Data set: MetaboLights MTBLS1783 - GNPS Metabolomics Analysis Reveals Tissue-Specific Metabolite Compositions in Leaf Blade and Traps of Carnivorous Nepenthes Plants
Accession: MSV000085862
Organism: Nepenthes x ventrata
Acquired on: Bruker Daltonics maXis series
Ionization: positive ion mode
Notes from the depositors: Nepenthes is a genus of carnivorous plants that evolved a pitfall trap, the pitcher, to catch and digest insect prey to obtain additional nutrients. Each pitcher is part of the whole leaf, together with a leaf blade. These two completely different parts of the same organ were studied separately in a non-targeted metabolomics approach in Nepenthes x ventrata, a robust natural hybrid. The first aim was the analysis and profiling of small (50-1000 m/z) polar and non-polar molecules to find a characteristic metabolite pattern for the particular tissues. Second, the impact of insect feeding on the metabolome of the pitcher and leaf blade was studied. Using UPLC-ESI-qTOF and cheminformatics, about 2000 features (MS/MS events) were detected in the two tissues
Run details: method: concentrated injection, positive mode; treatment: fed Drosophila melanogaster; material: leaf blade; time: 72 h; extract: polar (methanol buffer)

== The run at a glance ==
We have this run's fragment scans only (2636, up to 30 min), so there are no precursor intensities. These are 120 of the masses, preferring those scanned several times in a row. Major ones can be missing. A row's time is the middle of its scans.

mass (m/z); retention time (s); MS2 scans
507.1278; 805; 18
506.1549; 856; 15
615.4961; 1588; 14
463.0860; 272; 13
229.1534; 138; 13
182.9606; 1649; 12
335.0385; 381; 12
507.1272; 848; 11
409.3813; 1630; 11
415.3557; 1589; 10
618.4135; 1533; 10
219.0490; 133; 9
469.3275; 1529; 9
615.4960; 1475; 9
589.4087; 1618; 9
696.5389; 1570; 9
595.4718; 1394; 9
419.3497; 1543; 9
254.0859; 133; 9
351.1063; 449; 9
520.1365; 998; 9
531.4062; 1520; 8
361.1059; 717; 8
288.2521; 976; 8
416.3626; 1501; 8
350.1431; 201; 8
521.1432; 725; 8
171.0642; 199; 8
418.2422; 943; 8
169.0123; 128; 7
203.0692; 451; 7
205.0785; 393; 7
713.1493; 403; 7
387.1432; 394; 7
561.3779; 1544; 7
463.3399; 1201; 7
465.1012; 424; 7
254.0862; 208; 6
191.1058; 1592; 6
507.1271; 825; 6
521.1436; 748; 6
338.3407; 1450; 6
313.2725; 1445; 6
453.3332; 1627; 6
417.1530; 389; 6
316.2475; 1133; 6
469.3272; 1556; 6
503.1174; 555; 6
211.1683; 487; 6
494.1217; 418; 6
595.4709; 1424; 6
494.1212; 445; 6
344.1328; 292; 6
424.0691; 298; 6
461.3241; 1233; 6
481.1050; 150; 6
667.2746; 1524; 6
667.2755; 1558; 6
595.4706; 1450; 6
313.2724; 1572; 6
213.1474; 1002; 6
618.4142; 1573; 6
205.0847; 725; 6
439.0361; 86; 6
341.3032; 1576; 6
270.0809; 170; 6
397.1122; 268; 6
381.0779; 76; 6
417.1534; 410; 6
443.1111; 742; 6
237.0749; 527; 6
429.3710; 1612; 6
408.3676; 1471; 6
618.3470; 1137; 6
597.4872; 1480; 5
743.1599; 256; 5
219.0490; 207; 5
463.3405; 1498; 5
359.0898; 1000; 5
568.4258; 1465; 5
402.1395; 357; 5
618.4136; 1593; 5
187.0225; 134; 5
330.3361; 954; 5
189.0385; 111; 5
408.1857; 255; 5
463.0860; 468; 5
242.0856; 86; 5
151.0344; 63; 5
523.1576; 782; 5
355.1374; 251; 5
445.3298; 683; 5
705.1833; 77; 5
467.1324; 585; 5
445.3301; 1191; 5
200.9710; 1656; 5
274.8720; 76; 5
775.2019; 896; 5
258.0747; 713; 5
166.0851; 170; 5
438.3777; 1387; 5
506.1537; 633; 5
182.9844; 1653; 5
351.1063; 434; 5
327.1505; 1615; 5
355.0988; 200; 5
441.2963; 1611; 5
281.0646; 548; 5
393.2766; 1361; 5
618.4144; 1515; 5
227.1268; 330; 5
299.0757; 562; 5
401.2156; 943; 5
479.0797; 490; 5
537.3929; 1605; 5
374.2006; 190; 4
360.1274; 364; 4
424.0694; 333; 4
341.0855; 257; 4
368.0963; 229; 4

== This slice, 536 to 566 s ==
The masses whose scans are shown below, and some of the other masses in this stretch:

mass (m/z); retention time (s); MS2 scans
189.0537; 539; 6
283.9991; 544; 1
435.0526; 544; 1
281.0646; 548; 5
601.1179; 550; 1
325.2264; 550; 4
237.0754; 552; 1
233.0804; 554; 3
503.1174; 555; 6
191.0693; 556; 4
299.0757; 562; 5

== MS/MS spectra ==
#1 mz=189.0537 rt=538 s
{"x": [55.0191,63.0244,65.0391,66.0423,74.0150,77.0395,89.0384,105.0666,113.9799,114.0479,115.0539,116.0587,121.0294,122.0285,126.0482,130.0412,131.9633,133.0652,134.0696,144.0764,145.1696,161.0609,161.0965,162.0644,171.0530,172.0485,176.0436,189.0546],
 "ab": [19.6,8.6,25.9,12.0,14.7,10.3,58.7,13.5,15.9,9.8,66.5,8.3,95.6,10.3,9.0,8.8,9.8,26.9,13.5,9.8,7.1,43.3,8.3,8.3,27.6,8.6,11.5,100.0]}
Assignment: Ion formula C11H9O3+; adduct and structure open. This scan alone may not settle the call.

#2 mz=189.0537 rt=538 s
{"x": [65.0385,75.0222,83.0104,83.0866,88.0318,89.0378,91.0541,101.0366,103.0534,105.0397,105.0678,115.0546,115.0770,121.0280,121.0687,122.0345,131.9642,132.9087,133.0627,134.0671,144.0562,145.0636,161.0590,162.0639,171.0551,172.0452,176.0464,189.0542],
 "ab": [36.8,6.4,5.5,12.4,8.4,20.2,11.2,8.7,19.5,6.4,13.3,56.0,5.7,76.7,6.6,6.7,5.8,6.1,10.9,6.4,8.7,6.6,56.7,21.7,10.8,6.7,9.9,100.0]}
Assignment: Tentatively Plumbagin, CC1=CC(=O)c2c(O)cccc2C1=O or a related isomer (C11H8O3, [M+H]+).
Peak assignments:
  m/z 65.0385 C5H5+
  m/z 89.0378 C7H5+
  m/z 91.0541 C7H7+ (loss of C4H2O3)
  m/z 103.0534 C8H7+ (loss of C3H2O3)
  m/z 115.0546 C9H7+ (loss of C2H2O3)
  m/z 121.0280 C7H5O2+ (loss of C4H4O)
  m/z 144.0562 C10H8O+•
  m/z 145.0636 C10H9O+ (loss of CO2)
  m/z 161.0590 C10H9O2+ (loss of CO)
  m/z 176.0464 C10H8O3+•
  m/z 189.0542 C11H9O3+ (precursor)
Structure candidates for C11H8O3 [M+H]+, most likely first:
  Plumbagin, CC1=CC(=O)c2c(O)cccc2C1=O 0.32
  Isoplumbagin, CC1=CC(=O)c2cccc(O)c2C1=O 0.07
  other 0.61

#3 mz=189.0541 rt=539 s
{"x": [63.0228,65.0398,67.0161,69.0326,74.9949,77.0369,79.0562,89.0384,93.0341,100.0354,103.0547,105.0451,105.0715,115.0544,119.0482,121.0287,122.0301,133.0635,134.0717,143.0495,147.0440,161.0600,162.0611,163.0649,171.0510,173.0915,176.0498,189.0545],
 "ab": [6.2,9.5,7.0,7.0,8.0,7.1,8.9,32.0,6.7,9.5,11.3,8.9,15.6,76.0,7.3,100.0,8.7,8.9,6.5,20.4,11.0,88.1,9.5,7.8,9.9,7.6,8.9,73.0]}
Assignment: Likely Plumbagin, CC1=CC(=O)c2c(O)cccc2C1=O or a close isomer (C11H8O3, [M+H]+). Class: Naphthalenes.
Peak assignments:
  m/z 63.0228 C5H3+
  m/z 69.0326 C4H5O+
  m/z 89.0384 C7H5+
  m/z 93.0341 C6H5O+ (loss of C5H4O2)
  m/z 103.0547 C8H7+ (loss of C3H2O3)
  m/z 115.0544 C9H7+ (loss of C2H2O3)
  m/z 119.0482 C8H7O+ (loss of C3H2O2)
  m/z 121.0287 C7H5O2+ (loss of C4H4O)
  m/z 133.0635 C9H9O+ (loss of C2O2)
  m/z 143.0495 C10H7O+ (loss of CH2O2)
  m/z 147.0440 C9H7O2+ (loss of C2H2O)
  m/z 161.0600 C10H9O2+ (loss of CO)
  m/z 189.0545 C11H9O3+ (precursor)
Structure candidates for C11H8O3 [M+H]+, most likely first:
  Plumbagin, CC1=CC(=O)c2c(O)cccc2C1=O 0.29
  Isoplumbagin, CC1=CC(=O)c2cccc(O)c2C1=O 0.07
  other 0.64

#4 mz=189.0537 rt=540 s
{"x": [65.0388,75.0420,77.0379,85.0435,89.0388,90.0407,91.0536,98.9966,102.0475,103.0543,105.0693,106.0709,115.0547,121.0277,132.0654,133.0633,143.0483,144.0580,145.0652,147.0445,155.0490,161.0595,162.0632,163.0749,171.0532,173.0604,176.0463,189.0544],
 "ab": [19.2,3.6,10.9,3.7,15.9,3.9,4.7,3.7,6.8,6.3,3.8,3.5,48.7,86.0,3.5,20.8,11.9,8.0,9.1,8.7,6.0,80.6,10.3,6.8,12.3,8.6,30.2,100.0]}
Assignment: Tentatively Plumbagin, CC1=CC(=O)c2c(O)cccc2C1=O or a related isomer (C11H8O3, [M+H]+).
Peak assignments:
  m/z 65.0388 C5H5+
  m/z 77.0379 C6H5+
  m/z 89.0388 C7H5+
  m/z 91.0536 C7H7+ (loss of C4H2O3)
  m/z 103.0543 C8H7+ (loss of C3H2O3)
  m/z 105.0693 C8H9+ (loss of C3O3)
  m/z 115.0547 C9H7+ (loss of C2H2O3)
  m/z 121.0277 C7H5O2+ (loss of C4H4O)
  m/z 143.0483 C10H7O+ (loss of CH2O2)
  m/z 145.0652 C10H9O+ (loss of CO2)
  m/z 147.0445 C9H7O2+ (loss of C2H2O)
  m/z 161.0595 C10H9O2+ (loss of CO)
  m/z 176.0463 C10H8O3+•
  m/z 189.0544 C11H9O3+ (precursor)
Structure candidates for C11H8O3 [M+H]+, most likely first:
  Plumbagin, CC1=CC(=O)c2c(O)cccc2C1=O 0.32
  Isoplumbagin, CC1=CC(=O)c2cccc(O)c2C1=O 0.07
  other 0.61

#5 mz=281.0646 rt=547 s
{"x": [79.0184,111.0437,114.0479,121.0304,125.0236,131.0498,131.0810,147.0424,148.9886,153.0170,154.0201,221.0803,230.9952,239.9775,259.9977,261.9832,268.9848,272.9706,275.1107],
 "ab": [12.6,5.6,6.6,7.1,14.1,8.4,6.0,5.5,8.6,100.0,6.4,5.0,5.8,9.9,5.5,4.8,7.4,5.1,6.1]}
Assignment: Tentative composition C13H13O7+. Class: Benzene and substituted derivatives.
Peak assignments:
  m/z 79.0184 C5H3O+
  m/z 111.0437 C6H7O2+
  m/z 125.0236 C6H5O3+
  m/z 131.0498 C9H7O+
  m/z 153.0170 C7H5O4+

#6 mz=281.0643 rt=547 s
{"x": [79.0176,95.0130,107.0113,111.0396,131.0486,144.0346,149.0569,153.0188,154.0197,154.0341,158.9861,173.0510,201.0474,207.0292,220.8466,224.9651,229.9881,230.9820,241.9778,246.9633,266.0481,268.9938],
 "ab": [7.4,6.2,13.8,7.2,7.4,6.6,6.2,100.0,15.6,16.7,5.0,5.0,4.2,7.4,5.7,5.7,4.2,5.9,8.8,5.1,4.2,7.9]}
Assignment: Ion formula C13H13O7+; adduct and structure open. This scan alone may not settle the call.

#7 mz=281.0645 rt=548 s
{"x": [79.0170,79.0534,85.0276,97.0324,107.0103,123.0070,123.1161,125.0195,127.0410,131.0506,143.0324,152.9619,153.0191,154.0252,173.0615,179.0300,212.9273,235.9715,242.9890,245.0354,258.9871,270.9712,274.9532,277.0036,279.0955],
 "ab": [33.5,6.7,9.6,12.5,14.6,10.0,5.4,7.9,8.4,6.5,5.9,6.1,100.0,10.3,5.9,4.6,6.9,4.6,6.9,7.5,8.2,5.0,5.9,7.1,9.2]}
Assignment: Tentative composition C13H13O7+.

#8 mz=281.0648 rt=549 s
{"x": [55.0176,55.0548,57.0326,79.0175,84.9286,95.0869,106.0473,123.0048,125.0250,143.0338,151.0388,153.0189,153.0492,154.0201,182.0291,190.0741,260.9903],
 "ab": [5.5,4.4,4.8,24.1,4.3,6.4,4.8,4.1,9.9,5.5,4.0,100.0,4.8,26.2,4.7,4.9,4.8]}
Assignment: Tentative composition C13H13O7+.

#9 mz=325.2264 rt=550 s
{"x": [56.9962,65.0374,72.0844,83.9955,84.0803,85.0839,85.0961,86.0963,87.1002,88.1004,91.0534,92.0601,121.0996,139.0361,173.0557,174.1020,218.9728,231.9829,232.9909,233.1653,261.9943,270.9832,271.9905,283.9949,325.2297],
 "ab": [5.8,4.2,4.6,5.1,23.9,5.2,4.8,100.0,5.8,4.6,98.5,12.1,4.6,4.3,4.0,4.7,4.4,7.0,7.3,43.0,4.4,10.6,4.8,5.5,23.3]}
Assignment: Ion formula C21H29N2O+; adduct and structure open. This scan alone may not settle the call.
Peak assignments:
  m/z 65.0374 C5H5+
  m/z 84.0803 C5H10N+
  m/z 86.0963 C5H12N+
  m/z 91.0534 C7H7+
  m/z 325.2297 C21H29N2O+ (precursor)

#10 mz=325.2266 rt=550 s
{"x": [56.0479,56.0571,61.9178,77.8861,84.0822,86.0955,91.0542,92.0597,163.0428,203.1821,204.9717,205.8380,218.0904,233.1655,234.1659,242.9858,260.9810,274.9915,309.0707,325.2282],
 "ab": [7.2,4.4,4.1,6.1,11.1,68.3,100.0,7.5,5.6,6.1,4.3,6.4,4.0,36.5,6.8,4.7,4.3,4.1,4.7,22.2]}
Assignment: Ion formula C21H29N2O+; adduct and structure open. This scan alone may not settle the call.
Peak assignments:
  m/z 86.0955 C5H12N+
  m/z 91.0542 C7H7+
  m/z 325.2282 C21H29N2O+ (precursor)

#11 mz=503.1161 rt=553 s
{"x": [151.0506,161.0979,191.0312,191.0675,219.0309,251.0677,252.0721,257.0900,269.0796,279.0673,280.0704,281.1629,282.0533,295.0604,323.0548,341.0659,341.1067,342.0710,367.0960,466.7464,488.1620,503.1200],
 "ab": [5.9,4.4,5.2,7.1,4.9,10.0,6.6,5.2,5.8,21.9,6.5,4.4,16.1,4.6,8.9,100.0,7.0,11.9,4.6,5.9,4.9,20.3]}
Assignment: Tentative composition C24H23O12+. This scan alone may not settle the call.
Peak assignments:
  m/z 269.0796 C16H13O4+
  m/z 295.0604 C17H11O5+
  m/z 323.0548 C18H11O6+
  m/z 341.0659 C18H13O7+
  m/z 503.1200 C24H23O12+ (precursor)
Structure candidates for C24H22O12 [M+H]+, most likely first:
  O=C(O)C1=CC2=C(OC3OC(CO)C(O)C(O)C3O)C(c3ccc(O)cc3)Oc3cc(O)cc(c32)O1 0.10
  Cc1cc2c(OC3OC(CO)C(O)C(O)C3O)c(-c3cc(O)c(O)c(O)c3)oc3cc(=O)cc(o1)c32 0.09
  other 0.81

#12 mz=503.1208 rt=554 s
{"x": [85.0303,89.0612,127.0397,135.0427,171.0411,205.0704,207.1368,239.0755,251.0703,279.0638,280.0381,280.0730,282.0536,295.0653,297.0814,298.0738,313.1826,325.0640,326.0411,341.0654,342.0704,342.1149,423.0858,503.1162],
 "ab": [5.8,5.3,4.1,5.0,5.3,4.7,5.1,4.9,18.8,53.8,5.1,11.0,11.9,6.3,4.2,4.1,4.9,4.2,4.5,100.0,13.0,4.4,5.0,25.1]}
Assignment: Formula candidates: C22H23N4O8S+, score 0.14.

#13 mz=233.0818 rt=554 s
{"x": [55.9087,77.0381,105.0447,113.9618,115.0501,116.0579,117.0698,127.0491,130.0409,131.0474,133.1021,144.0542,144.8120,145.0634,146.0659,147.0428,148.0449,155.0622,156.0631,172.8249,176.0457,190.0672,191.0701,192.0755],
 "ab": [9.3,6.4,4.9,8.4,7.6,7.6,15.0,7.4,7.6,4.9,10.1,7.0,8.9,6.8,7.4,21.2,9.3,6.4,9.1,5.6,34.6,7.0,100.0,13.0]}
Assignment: Fragments with one fitting formula: 117.0698 C9H9+, 115.0501 C4H7N2O2+, 77.0381 C6H5+.

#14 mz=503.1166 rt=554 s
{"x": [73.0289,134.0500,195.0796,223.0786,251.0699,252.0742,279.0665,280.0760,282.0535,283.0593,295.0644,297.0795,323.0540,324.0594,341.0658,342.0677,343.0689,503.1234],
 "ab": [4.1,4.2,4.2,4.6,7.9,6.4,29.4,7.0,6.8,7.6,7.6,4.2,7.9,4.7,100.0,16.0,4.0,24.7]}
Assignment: Tentative composition C24H23O12+. This scan alone may not settle the call.
Peak assignments:
  m/z 73.0289 C3H5O2+
  m/z 195.0796 C14H11O+
  m/z 251.0699 C16H11O3+
  m/z 283.0593 C16H11O5+
  m/z 295.0644 C10H15O10+
  m/z 323.0540 C18H11O6+
  m/z 341.0658 C18H13O7+
Structure candidates for C24H22O12 [M+H]+, most likely first:
  O=C(O)C1=CC2=C(OC3OC(CO)C(O)C(O)C3O)C(c3ccc(O)cc3)Oc3cc(O)cc(c32)O1 0.10
  Cc1cc2c(OC3OC(CO)C(O)C(O)C3O)c(-c3cc(O)c(O)c(O)c3)oc3cc(=O)cc(o1)c32 0.09
  other 0.81

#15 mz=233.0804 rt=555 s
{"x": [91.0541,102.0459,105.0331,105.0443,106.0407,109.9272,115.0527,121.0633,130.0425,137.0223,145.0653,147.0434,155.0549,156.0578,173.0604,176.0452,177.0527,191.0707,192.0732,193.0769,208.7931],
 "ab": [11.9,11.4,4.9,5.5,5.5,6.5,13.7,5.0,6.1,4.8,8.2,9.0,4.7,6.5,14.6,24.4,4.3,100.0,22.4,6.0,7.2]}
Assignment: C13H13O4+; most likely C13H12O4 as [M+H]+. No structure assigned. This scan alone may not settle the call.
Peak assignments:
  m/z 91.0541 C7H7+
  m/z 102.0459 C8H6+•
  m/z 105.0331 C7H5O+
  m/z 137.0223 C7H5O3+ (loss of C6H8O)
  m/z 145.0653 C10H9O+ (loss of C3H4O3)
  m/z 147.0434 C9H7O2+ (loss of C4H6O2)
  m/z 191.0707 C11H11O3+ (loss of C2H2O)

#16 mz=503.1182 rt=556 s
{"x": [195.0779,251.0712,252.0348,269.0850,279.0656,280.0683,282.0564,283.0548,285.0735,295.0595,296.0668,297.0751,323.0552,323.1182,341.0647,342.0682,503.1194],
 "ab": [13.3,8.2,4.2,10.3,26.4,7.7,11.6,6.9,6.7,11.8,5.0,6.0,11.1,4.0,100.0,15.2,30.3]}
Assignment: Tentative composition C24H23O12+. This scan alone may not settle the call.
Peak assignments:
  m/z 279.0656 C17H11O4+
  m/z 295.0595 C17H11O5+
  m/z 297.0751 C17H13O5+
  m/z 323.0552 C18H11O6+
  m/z 341.0647 C18H13O7+
  m/z 503.1194 C24H23O12+ (precursor)
Structure candidates for C24H22O12 [M+H]+, most likely first:
  O=C(O)C1=CC2=C(OC3OC(CO)C(O)C(O)C3O)C(c3ccc(O)cc3)Oc3cc(O)cc(c32)O1 0.10
  Cc1cc2c(OC3OC(CO)C(O)C(O)C3O)c(-c3cc(O)c(O)c(O)c3)oc3cc(=O)cc(o1)c32 0.09
  other 0.81

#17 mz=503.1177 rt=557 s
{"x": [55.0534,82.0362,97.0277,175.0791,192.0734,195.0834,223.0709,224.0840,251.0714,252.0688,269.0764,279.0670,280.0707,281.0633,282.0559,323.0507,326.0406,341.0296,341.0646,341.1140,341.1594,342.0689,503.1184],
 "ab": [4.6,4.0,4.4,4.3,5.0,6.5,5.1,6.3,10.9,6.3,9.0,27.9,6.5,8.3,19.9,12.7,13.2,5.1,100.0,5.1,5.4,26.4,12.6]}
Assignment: Tentative composition C24H23O12+. This scan alone may not settle the call.
Peak assignments:
  m/z 55.0534 C4H7+
  m/z 97.0277 C5H5O2+
  m/z 326.0406 C17H10O7+•
  m/z 341.0296 C17H9O8+
  m/z 341.0646 C18H13O7+
  m/z 503.1184 C24H23O12+ (precursor)
Structure candidates for C24H22O12 [M+H]+, most likely first:
  O=C(O)C1=CC2=C(OC3OC(CO)C(O)C(O)C3O)C(c3ccc(O)cc3)Oc3cc(O)cc(c32)O1 0.10
  Cc1cc2c(OC3OC(CO)C(O)C(O)C3O)c(-c3cc(O)c(O)c(O)c3)oc3cc(=O)cc(o1)c32 0.09
  other 0.81

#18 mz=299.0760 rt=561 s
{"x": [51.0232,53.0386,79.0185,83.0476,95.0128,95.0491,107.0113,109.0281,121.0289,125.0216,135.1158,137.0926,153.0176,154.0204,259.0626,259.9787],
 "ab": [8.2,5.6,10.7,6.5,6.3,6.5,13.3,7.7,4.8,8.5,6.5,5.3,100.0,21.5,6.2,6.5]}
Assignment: C13H15O8+; most likely C13H14O8 as [M+H]+. No structure assigned. This scan alone may not settle the call.
Peak assignments:
  m/z 51.0232 C4H3+
  m/z 53.0386 C4H5+
  m/z 79.0185 C5H3O+
  m/z 95.0128 C5H3O2+
  m/z 95.0491 C6H7O+
  m/z 109.0281 C6H5O2+
  m/z 121.0289 C7H5O2+
  m/z 153.0176 C7H5O4+

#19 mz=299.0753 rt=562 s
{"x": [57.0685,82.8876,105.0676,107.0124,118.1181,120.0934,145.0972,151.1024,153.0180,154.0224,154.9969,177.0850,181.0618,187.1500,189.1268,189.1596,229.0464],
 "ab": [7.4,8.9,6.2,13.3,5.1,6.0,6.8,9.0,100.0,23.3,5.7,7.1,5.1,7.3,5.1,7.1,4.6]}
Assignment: C13H15O8+; most likely C13H14O8 as [M+H]+. No structure assigned. This scan alone may not settle the call.
Peak assignments:
  m/z 153.0180 C7H5O4+

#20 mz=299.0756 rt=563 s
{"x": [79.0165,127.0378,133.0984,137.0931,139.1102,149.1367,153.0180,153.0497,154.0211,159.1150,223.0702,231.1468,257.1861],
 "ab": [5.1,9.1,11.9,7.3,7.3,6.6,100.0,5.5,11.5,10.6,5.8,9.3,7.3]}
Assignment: C13H15O8+; most likely C13H14O8 as [M+H]+. No structure assigned. This scan alone may not settle the call.
Peak assignments:
  m/z 127.0378 C6H7O3+
  m/z 153.0180 C7H5O4+

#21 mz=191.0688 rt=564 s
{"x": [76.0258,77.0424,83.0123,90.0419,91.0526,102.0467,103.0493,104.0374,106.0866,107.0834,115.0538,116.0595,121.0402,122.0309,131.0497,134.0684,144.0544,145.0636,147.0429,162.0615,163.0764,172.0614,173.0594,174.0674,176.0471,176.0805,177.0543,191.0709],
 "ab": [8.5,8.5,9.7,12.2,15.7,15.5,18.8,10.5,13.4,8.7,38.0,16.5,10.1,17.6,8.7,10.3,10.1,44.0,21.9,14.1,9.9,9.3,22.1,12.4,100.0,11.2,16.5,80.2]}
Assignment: C11H11O3+; most likely C11H10O3 as [M+H]+. No structure assigned. This scan alone may not settle the call.
Peak assignments:
  m/z 83.0123 C4H3O2+
  m/z 102.0467 C8H6+•
  m/z 115.0538 C9H7+ (loss of C2H4O3)
  m/z 131.0497 C9H7O+ (loss of C2H4O2)
  m/z 145.0636 C10H9O+ (loss of CH2O2)
  m/z 147.0429 C9H7O2+ (loss of C2H4O)
  m/z 173.0594 C11H9O2+ (loss of H2O)
  m/z 174.0674 C11H10O2+•
  m/z 176.0471 C10H8O3+•
  m/z 177.0543 C10H9O3+ (loss of CH2)
  m/z 191.0709 C11H11O3+ (precursor)

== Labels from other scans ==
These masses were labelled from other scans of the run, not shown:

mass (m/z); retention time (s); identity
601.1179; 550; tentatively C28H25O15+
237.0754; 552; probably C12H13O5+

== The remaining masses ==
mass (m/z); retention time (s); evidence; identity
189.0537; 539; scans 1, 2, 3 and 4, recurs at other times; likely Plumbagin or an isomer, C11H8O3 [M+H]+ (perhaps background, or a peak's tail)
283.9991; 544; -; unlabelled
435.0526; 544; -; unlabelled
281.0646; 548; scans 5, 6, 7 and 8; tentatively C13H13O7+
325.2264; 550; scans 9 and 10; probably C21H29N2O+
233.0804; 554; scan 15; probably C13H12O4 [M+H]+
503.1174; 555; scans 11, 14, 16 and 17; tentatively C24H23O12+
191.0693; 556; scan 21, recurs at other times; probably C11H10O3 [M+H]+ (perhaps background, or a peak's tail)
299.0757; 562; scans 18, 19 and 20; probably C13H14O8 [M+H]+